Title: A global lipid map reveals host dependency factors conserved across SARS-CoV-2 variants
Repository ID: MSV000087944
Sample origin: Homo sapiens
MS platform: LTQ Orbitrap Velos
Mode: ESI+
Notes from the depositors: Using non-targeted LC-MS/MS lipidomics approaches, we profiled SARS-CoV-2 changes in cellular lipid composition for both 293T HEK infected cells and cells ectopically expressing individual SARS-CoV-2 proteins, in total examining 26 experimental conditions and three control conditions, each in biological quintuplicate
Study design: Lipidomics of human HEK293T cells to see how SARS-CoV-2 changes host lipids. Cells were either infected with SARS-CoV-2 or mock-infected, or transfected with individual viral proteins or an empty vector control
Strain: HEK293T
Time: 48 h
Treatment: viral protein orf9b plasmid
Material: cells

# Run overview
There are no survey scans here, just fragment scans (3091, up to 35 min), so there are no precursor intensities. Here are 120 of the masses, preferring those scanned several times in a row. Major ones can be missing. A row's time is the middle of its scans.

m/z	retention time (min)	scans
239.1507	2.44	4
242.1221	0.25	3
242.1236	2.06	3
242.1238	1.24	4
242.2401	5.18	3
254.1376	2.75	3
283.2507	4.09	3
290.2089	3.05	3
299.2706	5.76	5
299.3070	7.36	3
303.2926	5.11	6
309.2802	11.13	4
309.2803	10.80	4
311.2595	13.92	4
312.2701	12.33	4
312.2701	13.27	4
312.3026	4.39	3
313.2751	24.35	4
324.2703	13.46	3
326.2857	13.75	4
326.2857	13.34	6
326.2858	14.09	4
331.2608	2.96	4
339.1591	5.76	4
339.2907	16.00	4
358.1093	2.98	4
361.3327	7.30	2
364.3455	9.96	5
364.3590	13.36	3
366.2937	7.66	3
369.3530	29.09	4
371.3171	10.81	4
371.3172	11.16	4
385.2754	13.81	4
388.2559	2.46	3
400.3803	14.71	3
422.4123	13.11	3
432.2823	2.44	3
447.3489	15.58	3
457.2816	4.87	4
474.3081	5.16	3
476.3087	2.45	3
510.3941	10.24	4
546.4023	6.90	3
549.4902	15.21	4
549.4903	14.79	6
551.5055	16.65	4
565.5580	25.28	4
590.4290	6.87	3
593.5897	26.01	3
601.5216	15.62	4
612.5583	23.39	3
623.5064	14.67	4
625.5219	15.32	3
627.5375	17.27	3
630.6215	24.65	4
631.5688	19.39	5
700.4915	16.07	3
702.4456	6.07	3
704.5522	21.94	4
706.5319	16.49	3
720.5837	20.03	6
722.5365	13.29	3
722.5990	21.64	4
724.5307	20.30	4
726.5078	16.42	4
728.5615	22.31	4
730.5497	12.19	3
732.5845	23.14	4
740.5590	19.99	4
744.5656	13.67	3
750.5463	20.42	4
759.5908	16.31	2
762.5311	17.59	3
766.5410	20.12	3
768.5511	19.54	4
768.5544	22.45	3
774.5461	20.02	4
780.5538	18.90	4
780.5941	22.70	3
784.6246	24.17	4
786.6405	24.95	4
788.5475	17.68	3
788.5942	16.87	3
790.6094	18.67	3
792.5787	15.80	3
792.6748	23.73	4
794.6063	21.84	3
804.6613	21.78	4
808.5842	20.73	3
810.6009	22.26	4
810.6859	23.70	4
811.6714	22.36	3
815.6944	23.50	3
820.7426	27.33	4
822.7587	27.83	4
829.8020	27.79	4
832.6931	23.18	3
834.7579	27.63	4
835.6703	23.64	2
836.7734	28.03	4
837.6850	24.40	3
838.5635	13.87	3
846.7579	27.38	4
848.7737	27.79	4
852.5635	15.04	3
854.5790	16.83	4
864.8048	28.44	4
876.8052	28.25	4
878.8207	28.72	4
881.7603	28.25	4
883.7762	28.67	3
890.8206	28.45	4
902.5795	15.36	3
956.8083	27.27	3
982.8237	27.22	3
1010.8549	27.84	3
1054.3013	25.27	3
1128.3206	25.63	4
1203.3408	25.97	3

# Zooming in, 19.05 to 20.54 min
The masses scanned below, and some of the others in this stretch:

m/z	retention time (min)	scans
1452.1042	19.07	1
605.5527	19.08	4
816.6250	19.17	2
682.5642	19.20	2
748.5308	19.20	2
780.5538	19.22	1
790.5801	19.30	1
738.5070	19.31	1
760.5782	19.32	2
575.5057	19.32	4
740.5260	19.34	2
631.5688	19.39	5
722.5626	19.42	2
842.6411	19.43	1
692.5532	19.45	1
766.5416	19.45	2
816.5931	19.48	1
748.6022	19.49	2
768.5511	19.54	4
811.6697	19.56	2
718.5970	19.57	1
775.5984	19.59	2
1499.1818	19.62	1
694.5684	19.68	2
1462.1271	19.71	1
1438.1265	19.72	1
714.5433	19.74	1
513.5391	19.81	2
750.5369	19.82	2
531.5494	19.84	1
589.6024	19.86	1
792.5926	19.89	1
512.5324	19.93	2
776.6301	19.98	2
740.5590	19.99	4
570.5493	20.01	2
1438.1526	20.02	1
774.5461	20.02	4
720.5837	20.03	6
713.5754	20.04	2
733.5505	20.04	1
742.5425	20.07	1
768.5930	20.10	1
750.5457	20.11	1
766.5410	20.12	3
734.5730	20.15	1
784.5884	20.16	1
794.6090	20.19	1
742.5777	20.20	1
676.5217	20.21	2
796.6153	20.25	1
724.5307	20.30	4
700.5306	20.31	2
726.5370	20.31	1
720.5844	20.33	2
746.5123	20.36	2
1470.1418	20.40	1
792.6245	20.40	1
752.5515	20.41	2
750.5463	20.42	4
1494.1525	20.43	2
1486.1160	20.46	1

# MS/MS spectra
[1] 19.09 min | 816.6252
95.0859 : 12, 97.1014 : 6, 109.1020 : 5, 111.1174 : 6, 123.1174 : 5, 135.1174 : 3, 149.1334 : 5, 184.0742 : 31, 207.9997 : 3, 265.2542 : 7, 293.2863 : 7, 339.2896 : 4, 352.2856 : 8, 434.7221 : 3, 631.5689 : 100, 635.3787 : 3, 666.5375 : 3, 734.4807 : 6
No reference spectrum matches. Formula: undetermined. Low-mass fragments fit 123.1174 C9H15+, 111.1174 C8H15+, 97.1014 C7H13+, 95.0859 C7H11+.

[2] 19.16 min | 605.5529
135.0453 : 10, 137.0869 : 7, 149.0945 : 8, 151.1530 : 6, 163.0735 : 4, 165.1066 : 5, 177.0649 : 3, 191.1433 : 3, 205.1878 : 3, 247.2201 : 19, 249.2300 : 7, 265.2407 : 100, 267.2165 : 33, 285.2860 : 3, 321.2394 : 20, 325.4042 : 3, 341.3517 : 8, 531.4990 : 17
Best ion formula, uncertain: C39H73O4+. A better scan would help confirm this. Some main peaks are unassigned, so the spectrum may be mixed.

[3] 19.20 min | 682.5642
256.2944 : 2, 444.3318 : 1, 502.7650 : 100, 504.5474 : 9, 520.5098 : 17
Reads as inorganic or metal-containing ion. A better scan would help confirm this.

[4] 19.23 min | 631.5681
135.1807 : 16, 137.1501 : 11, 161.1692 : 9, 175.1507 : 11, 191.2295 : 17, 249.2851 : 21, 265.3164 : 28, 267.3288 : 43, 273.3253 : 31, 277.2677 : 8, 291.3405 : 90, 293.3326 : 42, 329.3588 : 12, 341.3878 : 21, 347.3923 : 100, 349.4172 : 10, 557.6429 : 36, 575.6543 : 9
Best ion formula, uncertain: C41H75O4+. A better scan would help confirm this. Some main peaks are unassigned, so the spectrum may be mixed.

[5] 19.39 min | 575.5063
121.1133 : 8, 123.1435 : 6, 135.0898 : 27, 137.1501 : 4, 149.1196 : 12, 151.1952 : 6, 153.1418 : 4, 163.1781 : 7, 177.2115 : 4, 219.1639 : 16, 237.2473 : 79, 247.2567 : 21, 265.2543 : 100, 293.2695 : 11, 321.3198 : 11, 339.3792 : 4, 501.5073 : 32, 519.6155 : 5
Best ion formula, uncertain: C37H67O4+. Some main peaks are unassigned, so the spectrum may be mixed.

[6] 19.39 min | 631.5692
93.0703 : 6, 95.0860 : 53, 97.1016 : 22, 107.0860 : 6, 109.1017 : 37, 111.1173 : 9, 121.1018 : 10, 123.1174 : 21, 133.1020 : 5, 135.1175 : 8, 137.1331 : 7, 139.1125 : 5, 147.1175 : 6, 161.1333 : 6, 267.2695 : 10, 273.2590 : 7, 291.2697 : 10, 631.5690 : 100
C41H75O4+; most likely C41H76O5 as [M+H-H2O]+. No structure assigned. Class: Glycerolipids.
Peak formulas, by exact mass:
631.5690 = C41H75O4+ (precursor)
291.2697 = C20H35O+
273.2590 = C20H33+
267.2695 = C18H35O+
161.1333 = C12H17+
147.1175 = C11H15+
139.1125 = C9H15O+
137.1331 = C10H17+
135.1175 = C10H15+
133.1020 = C10H13+
123.1174 = C9H15+
121.1018 = C9H13+
111.1173 = C8H15+
109.1017 = C8H13+
107.0860 = C8H11+
97.1016 = C7H13+
95.0860 = C7H11+
93.0703 = C7H9+

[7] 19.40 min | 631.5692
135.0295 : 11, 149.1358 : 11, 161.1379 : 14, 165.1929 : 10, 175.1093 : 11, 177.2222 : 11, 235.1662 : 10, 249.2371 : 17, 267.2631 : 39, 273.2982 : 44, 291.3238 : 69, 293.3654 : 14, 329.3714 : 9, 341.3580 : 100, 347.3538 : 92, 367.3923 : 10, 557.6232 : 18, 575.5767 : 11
Best ion formula, uncertain: C41H75O4+. Some main peaks are unassigned, so the spectrum may be mixed.

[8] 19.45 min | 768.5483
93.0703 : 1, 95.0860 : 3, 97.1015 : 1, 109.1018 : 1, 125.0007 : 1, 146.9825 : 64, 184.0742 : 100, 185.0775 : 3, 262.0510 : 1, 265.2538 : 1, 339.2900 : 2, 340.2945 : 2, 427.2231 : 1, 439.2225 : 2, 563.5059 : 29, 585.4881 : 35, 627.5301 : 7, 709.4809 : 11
Best ion formula, uncertain: C43H77NO8P+. The selected precursor is its M+2 isotope peak.

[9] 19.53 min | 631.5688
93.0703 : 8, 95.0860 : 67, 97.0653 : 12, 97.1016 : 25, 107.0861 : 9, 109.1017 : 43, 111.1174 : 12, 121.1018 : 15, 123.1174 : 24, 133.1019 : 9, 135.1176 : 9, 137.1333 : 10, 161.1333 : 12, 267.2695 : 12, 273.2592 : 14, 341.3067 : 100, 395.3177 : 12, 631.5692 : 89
C41H75O4+; most likely C41H76O5 as [M+H-H2O]+. No structure assigned.
Peak formulas, by exact mass:
631.5692 = C41H75O4+ (precursor)
395.3177 = C24H43O4+
341.3067 = C21H41O3+
273.2592 = C20H33+
267.2695 = C18H35O+
161.1333 = C12H17+
137.1333 = C10H17+
135.1176 = C10H15+
133.1019 = C10H13+
123.1174 = C9H15+
121.1018 = C9H13+
111.1174 = C8H15+
109.1017 = C8H13+
107.0861 = C8H11+
97.1016 = C7H13+
97.0653 = C6H9O+
95.0860 = C7H11+
93.0703 = C7H9+

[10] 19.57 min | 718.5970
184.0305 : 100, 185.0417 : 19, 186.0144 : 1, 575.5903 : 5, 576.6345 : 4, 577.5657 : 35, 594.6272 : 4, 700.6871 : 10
Best ion formula, uncertain: C40H82N2O6P+. The selected precursor is its M+1 isotope peak.

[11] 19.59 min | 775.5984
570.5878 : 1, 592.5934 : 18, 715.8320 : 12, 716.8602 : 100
Best ion formula, uncertain: C42H84N2O8P+. Some main peaks are unassigned, so the spectrum may be mixed.

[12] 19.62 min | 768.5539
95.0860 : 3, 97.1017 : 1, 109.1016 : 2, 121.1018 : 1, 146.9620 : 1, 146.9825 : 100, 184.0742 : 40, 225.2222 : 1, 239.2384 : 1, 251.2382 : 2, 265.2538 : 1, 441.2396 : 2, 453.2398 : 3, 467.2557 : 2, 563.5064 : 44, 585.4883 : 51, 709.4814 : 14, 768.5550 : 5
C41H80NNaO8P+; most likely C41H80NO8P as [M+Na]+. No structure assigned.
Peak formulas, by exact mass:
768.5550 = C41H80NNaO8P+ (precursor)
709.4814 = C38H71NaO8P+ (loss of C3H9N)
563.5064 = C36H67O4+
146.9825 = C2H5NaO4P+

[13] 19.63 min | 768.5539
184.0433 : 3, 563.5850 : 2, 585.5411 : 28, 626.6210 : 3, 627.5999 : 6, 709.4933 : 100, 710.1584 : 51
Best ion formula, uncertain: C41H80NNaO8P+. A better scan would help confirm this. Some main peaks are unassigned, so the spectrum may be mixed.

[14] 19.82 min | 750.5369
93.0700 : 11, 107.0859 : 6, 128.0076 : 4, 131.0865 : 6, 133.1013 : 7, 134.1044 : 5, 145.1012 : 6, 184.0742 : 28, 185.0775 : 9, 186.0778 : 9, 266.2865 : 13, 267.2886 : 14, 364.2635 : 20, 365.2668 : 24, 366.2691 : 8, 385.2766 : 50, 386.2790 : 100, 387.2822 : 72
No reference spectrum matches. Formula: undetermined. Low-mass fragments fit 145.1012 C11H13+, 133.1013 C10H13+, 131.0865 C10H11+, 107.0859 C8H11+, 93.0700 C7H9+.

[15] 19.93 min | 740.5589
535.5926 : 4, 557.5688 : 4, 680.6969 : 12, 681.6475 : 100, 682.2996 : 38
Best ion formula, uncertain: C40H80NNaO7P+. A better scan would help confirm this. Some main peaks are unassigned, so the spectrum may be mixed.

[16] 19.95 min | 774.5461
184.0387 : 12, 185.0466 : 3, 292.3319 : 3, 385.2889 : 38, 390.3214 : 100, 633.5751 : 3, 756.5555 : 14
Best ion formula, uncertain: C45H77NO7P+. A better scan would help confirm this.

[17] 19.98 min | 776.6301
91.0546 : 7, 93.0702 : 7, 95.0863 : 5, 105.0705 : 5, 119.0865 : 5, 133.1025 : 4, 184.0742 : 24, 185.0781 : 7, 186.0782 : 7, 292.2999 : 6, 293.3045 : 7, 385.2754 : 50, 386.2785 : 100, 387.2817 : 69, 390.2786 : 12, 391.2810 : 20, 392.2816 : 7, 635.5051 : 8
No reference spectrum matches. Formula: undetermined. Low-mass fragments fit 119.0865 C9H11+, 95.0863 C7H11+, 93.0702 C7H9+, 91.0546 C7H7+.

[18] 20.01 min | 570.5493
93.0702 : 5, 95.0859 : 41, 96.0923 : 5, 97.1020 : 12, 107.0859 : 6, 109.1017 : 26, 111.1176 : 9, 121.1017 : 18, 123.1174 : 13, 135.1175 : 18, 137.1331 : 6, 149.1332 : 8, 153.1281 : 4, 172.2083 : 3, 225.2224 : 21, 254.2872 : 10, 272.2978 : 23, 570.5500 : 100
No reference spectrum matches. Formula: undetermined. Low-mass fragments fit 153.1281 C10H17O+, 149.1332 C11H17+, 137.1331 C10H17+, 135.1175 C10H15+, 123.1174 C9H15+, 121.1017 C9H13+, 111.1176 C8H15+, 109.1017 C8H13+, 107.0859 C8H11+, 97.1020 C7H13+, 95.0859 C7H11+, 93.0702 C7H9+.

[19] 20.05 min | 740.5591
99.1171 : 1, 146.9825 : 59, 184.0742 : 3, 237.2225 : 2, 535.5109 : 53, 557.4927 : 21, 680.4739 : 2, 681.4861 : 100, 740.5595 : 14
A weak lead: PC O-32:1, C40H80NO7P, [M+Na]+.
Peak formulas, by exact mass:
740.5595 = C40H80NNaO7P+ (precursor)
681.4861 = C37H71NaO7P+ (loss of C3H9N)
557.4927 = C35H66NaO3+ (loss of C5H14NO4P)
535.5109 = C35H67O3+
146.9825 = C2H5NaO4P+

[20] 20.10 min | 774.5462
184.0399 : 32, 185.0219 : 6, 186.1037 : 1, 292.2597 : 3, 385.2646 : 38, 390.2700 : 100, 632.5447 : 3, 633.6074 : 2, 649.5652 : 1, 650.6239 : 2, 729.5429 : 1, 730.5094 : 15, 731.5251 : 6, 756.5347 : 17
Best ion formula, uncertain: C45H77NO7P+. A better scan would help confirm this.
Peak formulas, by exact mass:
756.5347 = C45H75NO6P+ (loss of H2O)
185.0219 = C4H10O6P+
184.0399 = C11H6NO2+

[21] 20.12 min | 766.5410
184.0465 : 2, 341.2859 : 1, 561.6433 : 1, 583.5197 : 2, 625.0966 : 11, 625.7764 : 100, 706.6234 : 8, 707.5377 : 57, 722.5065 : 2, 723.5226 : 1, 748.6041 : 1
Best ion formula, uncertain: C43H77NO8P+. Some main peaks are unassigned, so the spectrum may be mixed.

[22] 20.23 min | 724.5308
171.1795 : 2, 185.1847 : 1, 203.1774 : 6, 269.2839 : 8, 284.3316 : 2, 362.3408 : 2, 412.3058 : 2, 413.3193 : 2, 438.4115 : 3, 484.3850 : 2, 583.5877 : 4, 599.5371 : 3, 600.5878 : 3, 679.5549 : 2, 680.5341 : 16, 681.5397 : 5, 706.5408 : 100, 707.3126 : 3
Best ion formula, uncertain: C41H75NO7P+. A better scan would help confirm this. Some main peaks are unassigned, so the spectrum may be mixed.

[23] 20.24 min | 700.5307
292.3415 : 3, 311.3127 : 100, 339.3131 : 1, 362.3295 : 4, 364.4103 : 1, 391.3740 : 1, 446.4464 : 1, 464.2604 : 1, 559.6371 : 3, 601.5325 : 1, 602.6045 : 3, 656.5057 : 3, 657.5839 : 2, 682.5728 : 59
The ion is C39H75NO7P+. A better scan would help confirm this. Some main peaks are unassigned, so the spectrum may be mixed.

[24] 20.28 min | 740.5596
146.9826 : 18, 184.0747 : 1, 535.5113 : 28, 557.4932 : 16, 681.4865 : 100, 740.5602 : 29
A weak lead: PC O-32:1, C40H80NO7P, [M+Na]+.
Peak formulas, by exact mass:
740.5602 = C40H80NNaO7P+ (precursor)
681.4865 = C37H71NaO7P+ (loss of C3H9N)
557.4932 = C35H66NaO3+ (loss of C5H14NO4P)
535.5113 = C35H67O3+
146.9826 = C2H5NaO4P+

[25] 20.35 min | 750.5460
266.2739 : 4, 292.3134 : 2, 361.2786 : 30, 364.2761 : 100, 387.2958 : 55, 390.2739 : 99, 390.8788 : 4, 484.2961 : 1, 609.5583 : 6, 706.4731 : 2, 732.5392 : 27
Best ion formula, uncertain: C43H77NO7P+.

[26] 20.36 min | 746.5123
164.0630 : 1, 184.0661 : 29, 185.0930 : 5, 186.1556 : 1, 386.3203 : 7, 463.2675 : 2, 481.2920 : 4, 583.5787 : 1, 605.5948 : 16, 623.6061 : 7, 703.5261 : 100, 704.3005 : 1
Best ion formula, uncertain: C41H74NNaO7P+. A better scan would help confirm this. Some main peaks are unassigned, so the spectrum may be mixed.

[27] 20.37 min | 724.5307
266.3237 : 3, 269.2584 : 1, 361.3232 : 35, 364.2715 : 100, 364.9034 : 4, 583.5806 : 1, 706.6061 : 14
Best ion formula, uncertain: C41H75NO7P+.

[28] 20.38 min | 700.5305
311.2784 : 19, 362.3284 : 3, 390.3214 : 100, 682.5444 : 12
Best ion formula, uncertain: C39H75NO7P+.

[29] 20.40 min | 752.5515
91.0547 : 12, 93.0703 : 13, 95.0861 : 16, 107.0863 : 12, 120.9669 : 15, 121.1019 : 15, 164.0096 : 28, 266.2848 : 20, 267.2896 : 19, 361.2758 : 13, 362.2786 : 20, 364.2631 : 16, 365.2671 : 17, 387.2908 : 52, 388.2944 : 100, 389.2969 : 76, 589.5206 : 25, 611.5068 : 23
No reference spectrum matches. Formula: undetermined. Low-mass fragments fit 121.1019 C9H13+, 107.0863 C8H11+, 95.0861 C7H11+, 93.0703 C7H9+, 91.0547 C7H7+.

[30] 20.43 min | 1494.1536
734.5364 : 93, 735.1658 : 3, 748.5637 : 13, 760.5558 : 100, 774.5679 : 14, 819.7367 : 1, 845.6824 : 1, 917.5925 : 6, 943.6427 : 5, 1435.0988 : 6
Best ion formula, uncertain: C80H164N2NaO16P2+. Another ion of the same compound would help confirm this. Some main peaks are unassigned, so the spectrum may be mixed.

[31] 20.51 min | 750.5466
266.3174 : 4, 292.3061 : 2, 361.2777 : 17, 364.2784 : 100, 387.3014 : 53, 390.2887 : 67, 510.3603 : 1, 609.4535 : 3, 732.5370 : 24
Best ion formula, uncertain: C43H77NO7P+.
Peak formulas, by exact mass:
732.5370 = C43H75NO6P+ (loss of H2O)
361.2777 = C26H35N+•

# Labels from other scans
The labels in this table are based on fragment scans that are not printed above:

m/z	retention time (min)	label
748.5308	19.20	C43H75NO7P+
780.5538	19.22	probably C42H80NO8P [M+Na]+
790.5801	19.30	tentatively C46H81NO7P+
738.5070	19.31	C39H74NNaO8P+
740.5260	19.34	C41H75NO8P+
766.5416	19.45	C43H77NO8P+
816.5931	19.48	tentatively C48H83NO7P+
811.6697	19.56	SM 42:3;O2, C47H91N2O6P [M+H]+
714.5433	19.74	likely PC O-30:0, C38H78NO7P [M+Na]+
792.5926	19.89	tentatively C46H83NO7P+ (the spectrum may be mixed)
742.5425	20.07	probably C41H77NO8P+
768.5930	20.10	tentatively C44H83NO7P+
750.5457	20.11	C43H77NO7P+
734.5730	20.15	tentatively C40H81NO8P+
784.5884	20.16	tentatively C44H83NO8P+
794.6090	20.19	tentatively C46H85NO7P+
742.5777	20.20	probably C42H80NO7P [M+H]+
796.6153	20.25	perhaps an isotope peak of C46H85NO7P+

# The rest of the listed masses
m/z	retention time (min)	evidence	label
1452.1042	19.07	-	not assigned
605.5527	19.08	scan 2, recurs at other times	tentatively C39H73O4+ (the spectrum may be mixed) (perhaps background, or a peak's tail)
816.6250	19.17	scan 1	not assigned
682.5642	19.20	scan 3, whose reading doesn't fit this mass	not assigned
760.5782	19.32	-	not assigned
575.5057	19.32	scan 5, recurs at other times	tentatively C37H67O4+ (the spectrum may be mixed) (perhaps background, or a peak's tail)
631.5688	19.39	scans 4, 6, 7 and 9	probably C41H76O5 [M+H-H2O]+
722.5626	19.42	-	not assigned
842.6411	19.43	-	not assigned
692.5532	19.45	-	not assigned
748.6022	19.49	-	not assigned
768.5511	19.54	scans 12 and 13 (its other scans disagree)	probably C41H80NO8P [M+Na]+
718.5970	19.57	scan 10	perhaps an isotope peak of C40H82N2O6P+
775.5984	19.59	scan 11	tentatively C42H84N2O8P+ (the spectrum may be mixed)
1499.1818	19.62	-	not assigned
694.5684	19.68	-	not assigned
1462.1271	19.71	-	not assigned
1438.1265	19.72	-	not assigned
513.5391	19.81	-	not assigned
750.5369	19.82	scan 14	not assigned
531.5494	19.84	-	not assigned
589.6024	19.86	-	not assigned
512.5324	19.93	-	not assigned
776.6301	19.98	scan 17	not assigned
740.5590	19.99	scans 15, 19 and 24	tentatively PC O-32:1, C40H80NO7P [M+Na]+
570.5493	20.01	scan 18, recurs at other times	not assigned (perhaps background, or a peak's tail)
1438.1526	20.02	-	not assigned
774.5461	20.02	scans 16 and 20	tentatively C45H77NO7P+
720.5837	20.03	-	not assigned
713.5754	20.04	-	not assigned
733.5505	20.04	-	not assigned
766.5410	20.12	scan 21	tentatively C43H77NO8P+ (the spectrum may be mixed)
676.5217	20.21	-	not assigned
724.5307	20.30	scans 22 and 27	tentatively C41H75NO7P+ (the spectrum may be mixed)
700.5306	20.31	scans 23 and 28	probably C39H75NO7P+ (the spectrum may be mixed)
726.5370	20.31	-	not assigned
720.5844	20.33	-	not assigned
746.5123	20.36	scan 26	tentatively C41H74NNaO7P+ (the spectrum may be mixed)
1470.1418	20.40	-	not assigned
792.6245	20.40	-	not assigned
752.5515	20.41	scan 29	not assigned
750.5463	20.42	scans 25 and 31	tentatively C43H77NO7P+
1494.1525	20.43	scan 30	tentatively C80H164N2NaO16P2+ (the spectrum may be mixed)
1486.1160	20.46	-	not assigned